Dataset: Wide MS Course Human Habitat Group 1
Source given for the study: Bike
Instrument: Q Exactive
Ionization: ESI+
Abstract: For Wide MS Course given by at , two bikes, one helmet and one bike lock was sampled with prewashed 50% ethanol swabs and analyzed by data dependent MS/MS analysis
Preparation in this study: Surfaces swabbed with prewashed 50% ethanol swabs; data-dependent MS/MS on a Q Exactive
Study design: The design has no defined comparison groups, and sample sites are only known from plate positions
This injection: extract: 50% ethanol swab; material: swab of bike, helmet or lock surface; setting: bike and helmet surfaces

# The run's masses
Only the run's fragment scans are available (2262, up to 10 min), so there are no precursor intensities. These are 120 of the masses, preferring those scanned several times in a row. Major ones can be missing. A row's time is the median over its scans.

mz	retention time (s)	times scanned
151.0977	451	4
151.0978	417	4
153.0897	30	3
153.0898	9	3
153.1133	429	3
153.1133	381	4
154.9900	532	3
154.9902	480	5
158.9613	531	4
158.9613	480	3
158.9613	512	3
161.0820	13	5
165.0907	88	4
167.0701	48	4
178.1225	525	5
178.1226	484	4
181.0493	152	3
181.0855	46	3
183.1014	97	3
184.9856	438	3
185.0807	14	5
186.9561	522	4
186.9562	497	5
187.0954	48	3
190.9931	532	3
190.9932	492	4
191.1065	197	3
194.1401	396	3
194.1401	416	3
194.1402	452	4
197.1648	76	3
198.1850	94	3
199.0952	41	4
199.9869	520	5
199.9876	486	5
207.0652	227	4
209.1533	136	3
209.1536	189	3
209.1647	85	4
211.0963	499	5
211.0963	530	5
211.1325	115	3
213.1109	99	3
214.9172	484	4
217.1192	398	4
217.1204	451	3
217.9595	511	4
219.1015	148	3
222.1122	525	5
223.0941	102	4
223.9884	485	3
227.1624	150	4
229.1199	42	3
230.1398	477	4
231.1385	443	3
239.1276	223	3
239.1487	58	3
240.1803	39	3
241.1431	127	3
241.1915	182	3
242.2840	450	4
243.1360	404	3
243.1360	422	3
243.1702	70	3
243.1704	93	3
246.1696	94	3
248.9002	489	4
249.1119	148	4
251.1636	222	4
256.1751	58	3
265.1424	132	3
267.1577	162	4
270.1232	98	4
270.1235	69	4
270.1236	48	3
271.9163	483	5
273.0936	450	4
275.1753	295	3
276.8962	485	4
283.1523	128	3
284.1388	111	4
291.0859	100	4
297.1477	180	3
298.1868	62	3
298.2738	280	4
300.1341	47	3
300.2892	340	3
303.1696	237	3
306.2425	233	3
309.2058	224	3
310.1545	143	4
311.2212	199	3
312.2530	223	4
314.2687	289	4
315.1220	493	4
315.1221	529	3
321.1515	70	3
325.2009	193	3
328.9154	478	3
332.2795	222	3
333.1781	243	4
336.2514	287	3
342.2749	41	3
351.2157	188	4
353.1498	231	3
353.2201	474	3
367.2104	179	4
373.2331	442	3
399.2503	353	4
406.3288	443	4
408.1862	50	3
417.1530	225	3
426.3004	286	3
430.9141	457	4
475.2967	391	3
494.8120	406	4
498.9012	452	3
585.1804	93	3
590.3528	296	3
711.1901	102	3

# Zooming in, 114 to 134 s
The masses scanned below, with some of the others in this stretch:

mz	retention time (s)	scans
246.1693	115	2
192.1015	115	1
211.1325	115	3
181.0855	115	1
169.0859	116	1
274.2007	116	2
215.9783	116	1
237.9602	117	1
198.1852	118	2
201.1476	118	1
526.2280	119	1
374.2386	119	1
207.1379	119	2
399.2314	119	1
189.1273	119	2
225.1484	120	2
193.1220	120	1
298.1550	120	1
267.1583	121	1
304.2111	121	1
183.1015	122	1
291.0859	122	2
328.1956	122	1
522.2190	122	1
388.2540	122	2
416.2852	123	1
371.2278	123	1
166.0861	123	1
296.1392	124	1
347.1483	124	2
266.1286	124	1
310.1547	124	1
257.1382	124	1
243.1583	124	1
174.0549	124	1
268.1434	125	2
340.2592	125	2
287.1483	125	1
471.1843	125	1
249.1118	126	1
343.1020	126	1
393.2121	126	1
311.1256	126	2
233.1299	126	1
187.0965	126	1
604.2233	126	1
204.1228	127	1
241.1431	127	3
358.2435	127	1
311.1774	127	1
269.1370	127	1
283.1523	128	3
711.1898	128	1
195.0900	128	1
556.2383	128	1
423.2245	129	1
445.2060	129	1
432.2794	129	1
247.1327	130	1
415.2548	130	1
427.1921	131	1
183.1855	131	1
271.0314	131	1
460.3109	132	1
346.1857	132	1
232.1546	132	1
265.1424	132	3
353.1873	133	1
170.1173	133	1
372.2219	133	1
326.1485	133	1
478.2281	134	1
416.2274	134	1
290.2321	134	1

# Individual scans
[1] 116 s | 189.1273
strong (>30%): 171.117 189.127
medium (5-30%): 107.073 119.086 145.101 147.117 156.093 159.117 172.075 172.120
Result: The ion is C13H17O+. (p = 1.00).
Peak formulas, by exact mass:
  119.086 = C9H11+ loss of C4H6O
  145.101 = C11H13+ loss of C2H4O
  147.117 = C11H15+ loss of C2H2O
  156.093 = C12H12+•
  159.117 = C12H15+ loss of CH2O
  171.117 = C13H15+ loss of H2O
  189.127 = precursor

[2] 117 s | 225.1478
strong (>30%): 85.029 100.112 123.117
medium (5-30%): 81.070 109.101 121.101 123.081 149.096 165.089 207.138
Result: Ion C13H21O3+, likely [M+H]+ of C13H20O3; structure open. (p = 0.97).
Peak formulas, by exact mass:
  81.070 = C6H9+ loss of C7H12O3
  85.029 = C4H5O2+ loss of C9H16O
  109.101 = C8H13+ loss of C5H8O3
  121.101 = C9H13+ loss of C4H8O3
  123.081 = C8H11O+ loss of C5H10O2
  123.117 = C9H15+ loss of C4H6O3
  149.096 = C10H13O+ loss of C3H8O2
  207.138 = C13H19O2+ loss of H2O

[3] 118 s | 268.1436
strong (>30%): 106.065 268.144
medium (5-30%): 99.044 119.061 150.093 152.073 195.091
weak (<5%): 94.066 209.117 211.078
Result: Tentative composition C16H18N3O+. (p = 0.58).
Ranked candidates for C16H17N3O [M+H]+:
  1-(3-hydroxyprop-2-enyl)-1,2-diphenylguanidine, NC(=Nc1ccccc1)N(CC=CO)c1ccccc1, p=15%
  none of these, p=85%
Peak formulas, by exact mass:
  94.066 = C6H8N+ loss of C10H10N2O
  106.065 = C7H8N+ loss of C9H10N2O
  119.061 = C7H7N2+ loss of C9H11NO
  195.091 = C13H11N2+ loss of C3H7NO
  268.144 = precursor

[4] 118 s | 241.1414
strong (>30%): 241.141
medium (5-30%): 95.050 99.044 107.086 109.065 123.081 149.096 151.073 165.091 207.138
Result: Tentative formulas, best first: C11H22NaO4+, score 0.12. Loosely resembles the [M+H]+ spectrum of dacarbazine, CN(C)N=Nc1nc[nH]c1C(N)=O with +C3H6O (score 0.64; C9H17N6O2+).

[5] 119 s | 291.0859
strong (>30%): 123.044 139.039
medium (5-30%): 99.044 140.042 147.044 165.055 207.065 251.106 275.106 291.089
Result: [M+H]+ of C15H14O6. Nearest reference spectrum epicatechin, Oc1cc(O)c2c(c1)OC(c1ccc(O)c(O)c1)C(O)C2; the fit is partial, so an isomer is as likely. The spectrum does not separate it from 3`,4,4`,5,7-Pentahydroxyflavan (Oc1cc(O)c2c(c1)OC(c1ccc(O)c(O)c1)CC2O).
Peak formulas, by exact mass:
  123.044 = C7H7O2+ loss of C8H8O4
  139.039 = C7H7O3+ loss of C8H8O3
  147.044 = C9H7O2+ loss of C6H8O4
  165.055 = C9H9O3+ loss of C6H6O3
  207.065 = C11H11O4+ loss of C4H4O2
  291.089 = precursor

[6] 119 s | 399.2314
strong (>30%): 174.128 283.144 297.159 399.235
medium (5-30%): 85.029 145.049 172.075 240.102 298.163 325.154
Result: Small ions: 174.128 C12H16N+, 85.029 C4H5O2+.

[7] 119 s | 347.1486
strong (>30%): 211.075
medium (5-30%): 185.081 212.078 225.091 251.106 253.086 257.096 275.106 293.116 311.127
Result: Tentatively Oc1ccc2cc1-c1cc(ccc1O)CC(O)C(O)CC(O)C(O)C2 or a related isomer (C19H22O6, [M+H]+). (p = 0.51).
Ranked candidates for C19H22O6 [M+H]+:
  Oc1ccc2cc1-c1cc(ccc1O)CC(O)C(O)CC(O)C(O)C2, p=35%
  Oc1ccc2cc1-c1cc(ccc1O)CC(O)C(O)C(O)CC(O)C2, p=11%
  none of these, p=54%
Peak formulas, by exact mass:
  185.081 = C9H13O4+ loss of C10H10O2
  211.075 = C14H11O2+ loss of C5H12O4
  225.091 = C15H13O2+ loss of C4H10O4
  251.106 = C17H15O2+
  253.086 = C16H13O3+
  257.096 = C19H13O+
  275.106 = C19H15O2+
  293.116 = C19H17O3+ loss of 3 H2O
  311.127 = C19H19O4+ loss of 2 H2O

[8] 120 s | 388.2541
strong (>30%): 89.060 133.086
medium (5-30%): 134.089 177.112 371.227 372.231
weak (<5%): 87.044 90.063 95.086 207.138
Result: [M+NH4]+ of C16H34O9, probably Octaethylene glycol, OCCOCCOCCOCCOCCOCCOCCOCCO. (p = 0.89).
Ranked candidates for C16H34O9 [M+NH4]+:
  Octaethylene glycol, OCCOCCOCCOCCOCCOCCOCCOCCO, p=89%
  none of these, p=11%
Peak formulas, by exact mass:
  87.044 = C4H7O2+
  89.060 = C4H9O2+ (*CCOCCO)
  95.086 = C7H11+
  133.086 = C6H13O3+ (*CCOCCOCCO)
  177.112 = C8H17O4+ (*CCOCCOCCOCCO)
  371.227 = C16H35O9+ loss of NH3

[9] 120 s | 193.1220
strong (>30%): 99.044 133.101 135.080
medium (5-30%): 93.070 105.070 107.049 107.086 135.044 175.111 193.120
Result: The ion is C12H17O2+. (p = 1.00).
Peak formulas, by exact mass:
  93.070 = C7H9+ loss of C5H8O2
  99.044 = C5H7O2+ loss of C7H10
  105.070 = C8H9+ loss of C4H8O2
  107.049 = C7H7O+ loss of C5H10O
  107.086 = C8H11+ loss of C4H6O2
  133.101 = C10H13+ loss of C2H4O2
  135.044 = C8H7O2+ loss of C4H10
  135.080 = C9H11O+ loss of C3H6O
  175.111 = C12H15O+ loss of H2O
  193.120 = precursor

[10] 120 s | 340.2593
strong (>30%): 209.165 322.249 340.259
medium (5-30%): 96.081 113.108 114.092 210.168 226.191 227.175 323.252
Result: [M+H]+ of C18H33N3O3, probably O=C1CCCCCNC(=O)CCCCCNC(=O)CCCCCN1. (p = 0.73).
Ranked candidates for C18H33N3O3 [M+H]+:
  O=C1CCCCCNC(=O)CCCCCNC(=O)CCCCCN1, p=73%
  none of these, p=27%
Peak formulas, by exact mass:
  96.081 = C6H10N+
  113.108 = C6H13N2+
  114.092 = C6H12NO+
  209.165 = C12H21N2O+ loss of C6H13NO2
  226.191 = C12H24N3O+ loss of C6H10O2
  227.175 = C12H23N2O2+ loss of C6H11NO
  322.249 = C18H32N3O2+ loss of H2O
  340.259 = precursor

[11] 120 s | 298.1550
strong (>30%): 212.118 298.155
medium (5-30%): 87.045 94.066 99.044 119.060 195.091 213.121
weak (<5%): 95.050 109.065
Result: Ion C17H20N3O2+, likely [M+H]+ of C17H19N3O2; structure open. (p = 0.74).
Peak formulas, by exact mass:
  87.045 = C4H7O2+
  94.066 = C6H8N+
  95.050 = C6H7O+
  99.044 = C5H7O2+ loss of C12H13N3
  119.060 = C7H7N2+ loss of C10H13NO2
  195.091 = C13H11N2+ loss of C4H9NO2
  212.118 = C13H14N3+ loss of C4H6O2
  298.155 = precursor

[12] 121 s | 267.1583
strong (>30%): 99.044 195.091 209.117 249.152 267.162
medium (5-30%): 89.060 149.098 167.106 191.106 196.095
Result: The ion is C15H23O4+. A better scan would help confirm this. (p = 0.97).
Peak formulas, by exact mass:
  99.044 = C5H7O2+ loss of C10H16O2
  167.106 = C10H15O2+ loss of C5H8O2
  191.106 = C12H15O2+ loss of C3H8O2
  209.117 = C12H17O3+ loss of C3H6O
  267.162 = precursor

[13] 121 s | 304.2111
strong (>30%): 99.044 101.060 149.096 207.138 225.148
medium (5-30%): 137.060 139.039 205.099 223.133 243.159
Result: Ion C15H30NO5+, likely [M+NH4]+ of C15H26O5; structure open. A better scan would help confirm this. (p = 0.74).
Peak formulas, by exact mass:
  99.044 = C5H7O2+
  101.060 = C5H9O2+
  137.060 = C8H9O2+
  139.039 = C7H7O3+
  149.096 = C10H13O+
  207.138 = C13H19O2+
  223.133 = C13H19O3+
  225.148 = C13H21O3+
  243.159 = C13H23O4+ loss of C2H7NO

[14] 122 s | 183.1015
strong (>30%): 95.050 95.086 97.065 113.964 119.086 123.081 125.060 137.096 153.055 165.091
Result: The ion is C10H15O3+. (p = 0.99).
Peak formulas, by exact mass:
  95.050 = C6H7O+ loss of C4H8O2
  95.086 = C7H11+ loss of C3H4O3
  97.065 = C6H9O+ loss of C4H6O2
  119.086 = C9H11+ loss of CH2O2 + H2O
  123.081 = C8H11O+ loss of C2H4O2
  125.060 = C7H9O2+ loss of C3H6O
  137.096 = C9H13O+ loss of CH2O2
  153.055 = C8H9O3+ loss of C2H6
  165.091 = C10H13O2+ loss of H2O

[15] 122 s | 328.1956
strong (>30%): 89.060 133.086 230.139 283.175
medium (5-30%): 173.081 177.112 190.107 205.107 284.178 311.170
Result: Mass differences fit NH3 to 311.170, CH3NO to 283.175. Small ions: 133.086 C6H13O3+, 89.060 C4H9O2+. Commonly read as 133.086 (polyethylene glycol unit), 89.060 (polyethylene glycol unit), though other structures fit. Tentative formulas, best first: C13H30NO8+, score 0.49.

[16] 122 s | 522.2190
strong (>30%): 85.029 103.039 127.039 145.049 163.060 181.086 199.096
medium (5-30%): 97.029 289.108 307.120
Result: Ion C22H36NO13+, likely [M+NH4]+ of C22H32O13; structure open. (p = 0.99).
Peak formulas, by exact mass:
  85.029 = C4H5O2+
  97.029 = C5H5O2+
  103.039 = C4H7O3+
  127.039 = C6H7O3+
  145.049 = C6H9O4+
  163.060 = C6H11O5+
  181.086 = C10H13O3+
  199.096 = C10H15O4+

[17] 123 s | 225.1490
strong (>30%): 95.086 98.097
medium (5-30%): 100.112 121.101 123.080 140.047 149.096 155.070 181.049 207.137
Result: Ion C13H21O3+, likely [M+H]+ of C13H20O3; structure open. (p = 0.93).
Peak formulas, by exact mass:
  95.086 = C7H11+ loss of C6H10O3
  121.101 = C9H13+ loss of C4H8O3
  123.080 = C8H11O+ loss of C5H10O2
  140.047 = C7H8O3+•
  149.096 = C10H13O+ loss of C3H8O2
  155.070 = C8H11O3+ loss of C5H10
  207.137 = C13H19O2+ loss of H2O

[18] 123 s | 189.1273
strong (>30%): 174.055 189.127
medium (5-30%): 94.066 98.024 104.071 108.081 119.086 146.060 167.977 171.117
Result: Tentative composition C13H17O+. Some main peaks are unassigned, so the spectrum may be mixed.

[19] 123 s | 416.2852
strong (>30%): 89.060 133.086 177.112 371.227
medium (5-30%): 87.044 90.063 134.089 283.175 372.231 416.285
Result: Ion C18H42NO9+, likely [M+NH4]+ of C18H38O9; structure open. (p = 0.84).
Ranked candidates for C18H38O9 [M+NH4]+:
  3,6,9,12,15,18,21,24-octaoxahexacosan-1-ol, CCOCCOCCOCCOCCOCCOCCOCCOCCO, p=41%
  none of these, p=59%
Peak formulas, by exact mass:
  87.044 = C4H7O2+
  89.060 = C4H9O2+
  133.086 = C6H13O3+
  177.112 = C8H17O4+
  283.175 = C12H27O7+ loss of C6H15NO2
  371.227 = C16H35O9+ loss of C2H7N
  416.285 = precursor

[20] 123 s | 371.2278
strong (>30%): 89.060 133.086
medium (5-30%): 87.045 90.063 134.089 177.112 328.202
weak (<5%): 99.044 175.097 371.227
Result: Elutes with scan 8, and together they fit one molecule, C16H34O9, as [M+NH4]+ there and [M+H]+ here. [M+H]+ of C16H34O9: Octaethylene glycol, OCCOCCOCCOCCOCCOCCOCCOCCO. (p = 0.91).
Ranked candidates for C16H34O9 [M+H]+:
  Octaethylene glycol, OCCOCCOCCOCCOCCOCCOCCOCCO, p=91%
  none of these, p=9%
Peak formulas, by exact mass:
  87.045 = C4H7O2+
  89.060 = C4H9O2+ (*CCOCCO)
  133.086 = C6H13O3+ (*CCOCCOCCO)
  177.112 = C8H17O4+ (*CCOCCOCCOCCO)
  371.227 = precursor

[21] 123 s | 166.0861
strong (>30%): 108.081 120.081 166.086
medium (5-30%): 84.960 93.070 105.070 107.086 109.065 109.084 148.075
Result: Ion C9H12NO2+, likely [M+H]+ of C9H11NO2; structure open. (p = 0.98).
Peak formulas, by exact mass:
  93.070 = C7H9+ loss of C2H3NO2
  105.070 = C8H9+ loss of CH3NO2
  107.086 = C8H11+ loss of CHNO2
  108.081 = C7H10N+ loss of C2H2O2
  109.065 = C7H9O+ loss of C2H3NO
  120.081 = C8H10N+ loss of CH2O2
  148.075 = C9H10NO+ loss of H2O
  166.086 = precursor

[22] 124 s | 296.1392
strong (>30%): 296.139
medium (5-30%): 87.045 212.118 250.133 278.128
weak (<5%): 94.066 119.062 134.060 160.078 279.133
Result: Ion C17H18N3O2+, likely [M+H]+ of C17H17N3O2; structure open. (p = 0.94).
Peak formulas, by exact mass:
  87.045 = C4H7O2+
  94.066 = C6H8N+
  134.060 = C8H8NO+ loss of C9H10N2O
  212.118 = C13H14N3+ loss of C4H4O2
  250.133 = C16H16N3+ loss of CH2O2
  278.128 = C17H16N3O+ loss of H2O
  296.139 = precursor

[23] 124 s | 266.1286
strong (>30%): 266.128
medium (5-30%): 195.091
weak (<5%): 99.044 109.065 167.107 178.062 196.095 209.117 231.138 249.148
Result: Ion C16H16N3O+, likely [M+H]+ of C16H15N3O; structure open. (p = 0.83).
Peak formulas, by exact mass:
  195.091 = C13H11N2+ loss of C3H5NO
  266.128 = precursor

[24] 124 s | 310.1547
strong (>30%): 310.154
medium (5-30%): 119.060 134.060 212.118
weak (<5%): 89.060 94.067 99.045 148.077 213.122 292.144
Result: Ion C18H20N3O2+, likely [M+H]+ of C18H19N3O2; structure open. (p = 0.93).
Peak formulas, by exact mass:
  119.060 = C7H7N2+ loss of C11H13NO2
  134.060 = C8H8NO+ loss of C10H12N2O
  212.118 = C13H14N3+ loss of C5H6O2
  292.144 = C18H18N3O+ loss of H2O
  310.154 = precursor

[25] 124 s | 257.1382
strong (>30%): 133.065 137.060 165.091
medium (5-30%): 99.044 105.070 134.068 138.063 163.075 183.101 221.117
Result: Ion C13H21O5+, likely [M+H]+ of C13H20O5; structure open. (p = 0.99).
Ranked candidates for C13H20O5 [M+H]+:
  2-[4-(3-Hydroxypropyl)-2-methoxyphenoxy]-1,3-propanediol, COc1cc(CCCO)ccc1OC(CO)CO, p=18%
  none of these, p=82%
Peak formulas, by exact mass:
  99.044 = C5H7O2+ loss of C8H14O3
  105.070 = C8H9+ loss of C5H12O5
  133.065 = C9H9O+
  137.060 = C8H9O2+ loss of C5H12O3
  163.075 = C10H11O2+
  165.091 = C10H13O2+ loss of C3H8O3
  183.101 = C10H15O3+ loss of C3H6O2
  221.117 = C13H17O3+ loss of 2 H2O

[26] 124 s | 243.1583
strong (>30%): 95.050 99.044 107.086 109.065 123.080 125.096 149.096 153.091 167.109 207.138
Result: The ion is C13H23O4+. (p = 1.00).
Peak formulas, by exact mass:
  95.050 = C6H7O+ loss of C7H16O3
  99.044 = C5H7O2+ loss of C8H16O2
  107.086 = C8H11+ loss of C5H12O4
  109.065 = C7H9O+ loss of C6H14O3
  123.080 = C8H11O+ loss of C5H12O3
  125.096 = C8H13O+ loss of C5H10O3
  149.096 = C10H13O+
  153.091 = C9H13O2+ loss of C4H10O2
  207.138 = C13H19O2+ loss of 2 H2O

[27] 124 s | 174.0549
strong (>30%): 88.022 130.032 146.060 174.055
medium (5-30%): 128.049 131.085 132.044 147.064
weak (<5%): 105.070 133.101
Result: Ion C10H8NO2+, likely [M+H]+ of C10H7NO2; structure open.

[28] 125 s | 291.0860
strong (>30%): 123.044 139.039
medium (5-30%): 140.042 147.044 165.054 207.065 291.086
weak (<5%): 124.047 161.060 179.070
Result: Neutral formula C15H14O6 ([M+H]+); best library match epicatechin, SMILES Oc1cc(O)c2c(c1)OC(c1ccc(O)c(O)c1)C(O)C2. Could also be 3`,4,4`,5,7-Pentahydroxyflavan (Oc1cc(O)c2c(c1)OC(c1ccc(O)c(O)c1)CC2O).
Peak formulas, by exact mass:
  123.044 = C7H7O2+ loss of C8H8O4
  139.039 = C7H7O3+ loss of C8H8O3
  147.044 = C9H7O2+ loss of C6H8O4
  161.060 = C10H9O2+ loss of C5H6O4
  165.054 = C9H9O3+ loss of C6H6O3
  179.070 = C10H11O3+ loss of C5H4O3
  207.065 = C11H11O4+ loss of C4H4O2
  291.086 = precursor

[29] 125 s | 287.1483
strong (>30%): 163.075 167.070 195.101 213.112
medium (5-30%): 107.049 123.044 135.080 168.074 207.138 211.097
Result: Ion C14H23O6+, likely [M+H]+ of C14H22O6; structure open. (p = 0.88).
Ranked candidates for C14H22O6 [M+H]+:
  COc1cc(CCCO)cc(OC)c1OC(CO)CO, p=14%
  none of these, p=86%
Peak formulas, by exact mass:
  107.049 = C7H7O+ loss of C7H16O5
  123.044 = C7H7O2+ loss of C7H16O4
  135.080 = C9H11O+ loss of C5H12O5
  167.070 = C9H11O3+ loss of C5H12O3
  195.101 = C11H15O3+ loss of C3H8O3
  207.138 = C13H19O2+ loss of CH4O4
  211.097 = C11H15O4+ loss of C3H8O2
  213.112 = C11H17O4+ loss of C3H6O2

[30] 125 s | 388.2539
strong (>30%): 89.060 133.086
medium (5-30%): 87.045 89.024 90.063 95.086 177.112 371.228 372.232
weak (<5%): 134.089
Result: [M+NH4]+ of C16H34O9, probably Octaethylene glycol, OCCOCCOCCOCCOCCOCCOCCOCCO. (p = 0.87). Class: Organooxygen compounds.
Ranked candidates for C16H34O9 [M+NH4]+:
  Octaethylene glycol, OCCOCCOCCOCCOCCOCCOCCOCCO, p=87%
  none of these, p=13%
Peak formulas, by exact mass:
  87.045 = C4H7O2+
  89.024 = C3H5O3+
  89.060 = C4H9O2+ (*CCOCCO)
  95.086 = C7H11+
  133.086 = C6H13O3+ (*CCOCCOCCO)
  177.112 = C8H17O4+ (*CCOCCOCCOCCO)
  371.228 = C16H35O9+ loss of NH3

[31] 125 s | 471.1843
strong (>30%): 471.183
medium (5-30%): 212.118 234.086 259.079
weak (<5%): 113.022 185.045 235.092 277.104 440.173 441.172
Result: Ion C20H32NaO11+, likely [M+Na]+ of C20H32O11; structure open. (p = 0.96).
Ranked candidates for C20H32O11 [M+Na]+:
  COc1cc(CCCO)cc(OC)c1OC(CO)COC1OC(CO)C(O)C(O)C1O (in silico), p=19%
  COc1cc(OC(CO)COC2OC(CO)C(O)C(O)C2O)c(OC)cc1CCCO, p=13%
  none of these, p=68%
Peak formulas, by exact mass:
  185.045 = C8H9O5+
  234.086 = C11H15NaO4+•
  259.079 = C9H16NaO7+
  277.104 = C13H18NaO5+ loss of C7H14O6
  441.172 = C19H30NaO10+ loss of CH2O
  471.183 = precursor

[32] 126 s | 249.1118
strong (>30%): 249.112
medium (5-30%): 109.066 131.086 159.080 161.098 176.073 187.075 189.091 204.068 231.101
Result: The ion is C14H17O4+. (p = 0.99).
Peak formulas, by exact mass:
  131.086 = C10H11+ loss of C4H6O4
  159.080 = C11H11O+ loss of C3H6O3
  187.075 = C12H11O2+ loss of C2H6O2
  189.091 = C12H13O2+ loss of C2H4O2
  231.101 = C14H15O3+ loss of H2O
  249.112 = precursor

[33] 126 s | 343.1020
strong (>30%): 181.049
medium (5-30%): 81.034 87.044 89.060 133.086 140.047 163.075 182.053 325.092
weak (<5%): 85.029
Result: Tentatively COc1cc(C(=O)OCC2OC(O)C(O)C(O)C2O)cc(OC)c1O or a related isomer (C15H20O10, [M+H-H2O]+). (p = 0.51).
Ranked candidates for C15H20O10 [M+H-H2O]+:
  COc1cc(C(=O)OCC2OC(O)C(O)C(O)C2O)cc(OC)c1O, p=38%
  Benzoic acid + 1O, 2MeO, O-Hex, COc1cc(C(=O)OC2OC(CO)C(O)C(O)C2O)cc(OC)c1O, p=9%
  none of these, p=53%
Peak formulas, by exact mass:
  81.034 = C5H5O+
  85.029 = C4H5O2+
  87.044 = C4H7O2+
  89.060 = C4H9O2+
  133.086 = C6H13O3+
  163.075 = C10H11O2+ loss of C5H8O7
  181.049 = C9H9O4+ loss of C6H10O5
  325.092 = C15H17O8+ loss of H2O

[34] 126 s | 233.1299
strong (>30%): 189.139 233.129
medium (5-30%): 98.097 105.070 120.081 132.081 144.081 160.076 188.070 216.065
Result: Mass differences fit CO2 to 189.139. Small ions: 144.081 C10H10N+, 132.081 C9H10N+, 120.081 C8H10N+, 105.070 C8H9+, 98.097 C6H12N+. Commonly read as 120.081 (phenylalanine immonium), though other structures fit.

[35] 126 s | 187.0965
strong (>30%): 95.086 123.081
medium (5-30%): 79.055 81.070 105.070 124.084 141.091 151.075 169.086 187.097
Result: The ion is C9H15O4+. (p = 1.00).
Peak formulas, by exact mass:
  79.055 = C6H7+ loss of C3H8O4
  81.070 = C6H9+ loss of C3H6O4
  95.086 = C7H11+ loss of C2H4O4
  105.070 = C8H9+
  123.081 = C8H11O+ loss of CH2O2 + H2O
  141.091 = C8H13O2+ loss of CH2O2
  151.075 = C9H11O2+ loss of 2 H2O
  169.086 = C9H13O3+ loss of H2O
  187.097 = precursor

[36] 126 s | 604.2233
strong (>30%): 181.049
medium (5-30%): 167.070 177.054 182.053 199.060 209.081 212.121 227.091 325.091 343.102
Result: Ion C26H38NO15+, likely [M+NH4]+ of C26H34O15; structure open. (p = 1.00).
Ranked candidates for C26H34O15 [M+NH4]+:
  COc1cc(C(=O)OCC2OC(OC(CO)C(O)c3cc(OC)c(O)c(OC)c3)C(O)C(O)C2O)cc(OC)c1O, p=45%
  COc1cc(C(=O)OCC2OC(Oc3c(OC)cc(C(O)C(O)CO)cc3OC)C(O)C(O)C2O)cc(OC)c1O (in silico), p=10%
  none of these, p=45%
Peak formulas, by exact mass:
  167.070 = C9H11O3+
  177.054 = C10H9O3+
  181.049 = C9H9O4+
  199.060 = C9H11O5+
  209.081 = C11H13O4+
  227.091 = C11H15O5+
  325.091 = C15H17O8+
  343.102 = C15H19O9+

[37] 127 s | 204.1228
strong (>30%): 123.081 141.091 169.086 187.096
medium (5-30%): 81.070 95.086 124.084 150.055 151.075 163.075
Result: The ion is C9H18NO4+. (p = 1.00).
Peak formulas, by exact mass:
  81.070 = C6H9+ loss of C3H9NO4
  95.086 = C7H11+ loss of C2H7NO4
  123.081 = C8H11O+
  141.091 = C8H13O2+ loss of CH5NO2
  151.075 = C9H11O2+ loss of 2 H2O + NH3
  169.086 = C9H13O3+ loss of H2O + NH3
  187.096 = C9H15O4+ loss of NH3

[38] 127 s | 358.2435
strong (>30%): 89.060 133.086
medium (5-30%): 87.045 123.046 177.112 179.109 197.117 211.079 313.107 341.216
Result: Ion C15H36NO8+, likely [M+NH4]+ of C15H32O8; structure open. (p = 0.92).
Peak formulas, by exact mass:
  87.045 = C4H7O2+
  89.060 = C4H9O2+
  133.086 = C6H13O3+
  177.112 = C8H17O4+
  341.216 = C15H33O8+ loss of NH3

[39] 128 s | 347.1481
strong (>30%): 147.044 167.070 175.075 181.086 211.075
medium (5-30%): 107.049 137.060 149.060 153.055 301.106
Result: The ion is C19H23O6+. (p = 1.00).
Peak formulas, by exact mass:
  107.049 = C7H7O+
  137.060 = C8H9O2+
  147.044 = C9H7O2+
  149.060 = C9H9O2+ loss of C10H14O4
  153.055 = C8H9O3+ loss of C11H14O3
  167.070 = C9H11O3+ loss of C10H12O3
  175.075 = C11H11O2+ loss of C8H12O4
  181.086 = C10H13O3+ loss of C9H10O3
  211.075 = C14H11O2+ loss of C5H12O4
  301.106 = C17H17O5+ loss of C2H6O

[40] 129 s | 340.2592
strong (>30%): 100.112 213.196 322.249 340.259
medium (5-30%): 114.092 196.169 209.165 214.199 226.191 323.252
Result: Ion C18H34N3O3+, likely [M+H]+ of C18H33N3O3; structure open. (p = 0.90).
Ranked candidates for C18H33N3O3 [M+H]+:
  O=C1CCCCCNC(=O)CCCCC(=O)NCCCCCCN1 (in silico), p=17%
  O=C1CCCCCNC(=O)CCCCCNC(=O)CCCCCN1, p=12%
  none of these, p=71%
Peak formulas, by exact mass:
  100.112 = C6H14N+
  114.092 = C6H12NO+
  196.169 = C12H22NO+ loss of C6H12N2O2
  209.165 = C12H21N2O+ loss of C6H13NO2
  213.196 = C12H25N2O+ loss of C6H9NO2
  226.191 = C12H24N3O+ loss of C6H10O2
  322.249 = C18H32N3O2+ loss of H2O
  340.259 = precursor

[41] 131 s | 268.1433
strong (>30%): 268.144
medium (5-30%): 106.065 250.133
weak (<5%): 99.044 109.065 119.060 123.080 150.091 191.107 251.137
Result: Mass differences fit H2O to 250.133. Small ions: 123.080 C8H11O+, 119.060 C7H7N2+, 109.065 C7H9O+, 106.065 C7H8N+. Tentative formulas, best first: C16H18N3O+, score 0.30.

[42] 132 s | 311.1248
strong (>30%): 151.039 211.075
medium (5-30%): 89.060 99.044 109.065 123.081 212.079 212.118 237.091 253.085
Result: Small ions: 123.081 C8H11O+, 109.065 C7H9O+, 99.044 C5H7O2+, 89.060 C4H9O2+. Commonly read as 89.060 (polyethylene glycol unit), though other structures fit. Tentative formulas, best first: C17H20NaO4+, score 0.14.

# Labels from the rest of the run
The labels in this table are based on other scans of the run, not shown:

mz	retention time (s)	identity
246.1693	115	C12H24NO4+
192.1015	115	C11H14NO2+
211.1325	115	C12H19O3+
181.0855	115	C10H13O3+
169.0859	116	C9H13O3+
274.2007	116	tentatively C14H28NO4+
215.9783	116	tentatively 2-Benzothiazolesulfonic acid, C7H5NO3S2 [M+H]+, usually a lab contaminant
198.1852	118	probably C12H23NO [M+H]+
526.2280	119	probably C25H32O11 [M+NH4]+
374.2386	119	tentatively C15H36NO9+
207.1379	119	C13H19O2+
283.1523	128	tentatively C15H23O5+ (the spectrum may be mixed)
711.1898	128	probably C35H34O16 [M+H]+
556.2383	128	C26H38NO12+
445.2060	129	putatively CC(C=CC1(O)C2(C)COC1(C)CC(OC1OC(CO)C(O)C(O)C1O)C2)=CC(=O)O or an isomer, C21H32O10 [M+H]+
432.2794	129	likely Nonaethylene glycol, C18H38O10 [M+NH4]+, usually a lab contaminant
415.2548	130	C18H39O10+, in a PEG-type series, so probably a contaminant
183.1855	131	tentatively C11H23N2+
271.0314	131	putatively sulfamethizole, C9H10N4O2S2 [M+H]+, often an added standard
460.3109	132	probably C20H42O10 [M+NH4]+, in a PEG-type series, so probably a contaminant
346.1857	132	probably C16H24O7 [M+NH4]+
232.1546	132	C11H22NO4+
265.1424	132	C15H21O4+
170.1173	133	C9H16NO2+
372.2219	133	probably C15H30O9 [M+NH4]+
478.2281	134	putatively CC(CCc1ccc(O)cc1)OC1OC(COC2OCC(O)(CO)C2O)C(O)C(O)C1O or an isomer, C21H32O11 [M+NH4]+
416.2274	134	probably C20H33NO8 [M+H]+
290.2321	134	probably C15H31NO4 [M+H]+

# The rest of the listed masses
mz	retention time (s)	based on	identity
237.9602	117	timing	probably [M+Na]+ of the molecule that gives 215.9783 (tentatively 2-Benzothiazolesulfonic acid), usually a lab contaminant
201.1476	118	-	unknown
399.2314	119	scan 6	unknown
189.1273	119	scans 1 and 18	C13H17O+
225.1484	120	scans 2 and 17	probably C13H20O3 [M+H]+
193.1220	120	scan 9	C12H17O2+
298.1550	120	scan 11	probably C17H19N3O2 [M+H]+
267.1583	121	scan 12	probably C15H23O4+
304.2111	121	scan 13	probably C15H26O5 [M+NH4]+
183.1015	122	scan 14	C10H15O3+
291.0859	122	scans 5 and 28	putatively epicatechin or an isomer, C15H14O6 [M+H]+
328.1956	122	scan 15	unknown
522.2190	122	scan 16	probably C22H32O13 [M+NH4]+
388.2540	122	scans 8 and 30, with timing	probably [M+NH4]+ of the molecule that gives 371.2278 (Octaethylene glycol), usually a lab contaminant
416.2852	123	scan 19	probably C18H38O9 [M+NH4]+, in a PEG-type series, so probably a contaminant
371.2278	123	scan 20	Octaethylene glycol, C16H34O9 [M+H]+, usually a lab contaminant
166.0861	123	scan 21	probably C9H11NO2 [M+H]+
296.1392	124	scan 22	probably C17H17N3O2 [M+H]+
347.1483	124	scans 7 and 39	tentatively Oc1ccc2cc1-c1cc(ccc1O)CC(O)C(O)CC(O)C(O)C2 or an isomer, C19H22O6 [M+H]+
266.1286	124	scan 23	probably C16H15N3O [M+H]+
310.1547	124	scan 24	probably C18H19N3O2 [M+H]+
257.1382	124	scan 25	probably C13H20O5 [M+H]+
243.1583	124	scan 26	C13H23O4+
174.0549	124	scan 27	probably C10H7NO2 [M+H]+
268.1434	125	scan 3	tentatively C16H18N3O+
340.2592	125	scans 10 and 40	likely O=C1CCCCCNC(=O)CCCCCNC(=O)CCCCCN1, C18H33N3O3 [M+H]+, usually a lab contaminant
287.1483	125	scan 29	probably C14H22O6 [M+H]+
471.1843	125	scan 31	probably C20H32O11 [M+Na]+
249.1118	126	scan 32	C14H17O4+
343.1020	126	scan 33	tentatively COc1cc(C(=O)OCC2OC(O)C(O)C(O)C2O)cc(OC)c1O or an isomer, C15H20O10 [M+H-H2O]+
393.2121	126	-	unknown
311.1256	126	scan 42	unknown
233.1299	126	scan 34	unknown
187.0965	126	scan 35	C9H15O4+
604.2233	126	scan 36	probably C26H34O15 [M+NH4]+
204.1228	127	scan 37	C9H18NO4+
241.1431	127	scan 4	unknown
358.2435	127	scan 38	probably C15H32O8 [M+NH4]+
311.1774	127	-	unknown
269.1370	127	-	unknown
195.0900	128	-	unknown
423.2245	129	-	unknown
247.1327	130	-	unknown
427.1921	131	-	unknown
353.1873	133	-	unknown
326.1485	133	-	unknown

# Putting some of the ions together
- At 116 s, 2 masses probably come from one molecule, tentatively 2-Benzothiazolesulfonic acid (C7H5NO3S2), usually a lab contaminant: 215.9783 [M+H]+ and 237.9602 [M+Na]+.
- At 123 s, 2 masses probably come from one molecule, Octaethylene glycol (C16H34O9), usually a lab contaminant: 371.2278 [M+H]+ and 388.2540 [M+NH4]+.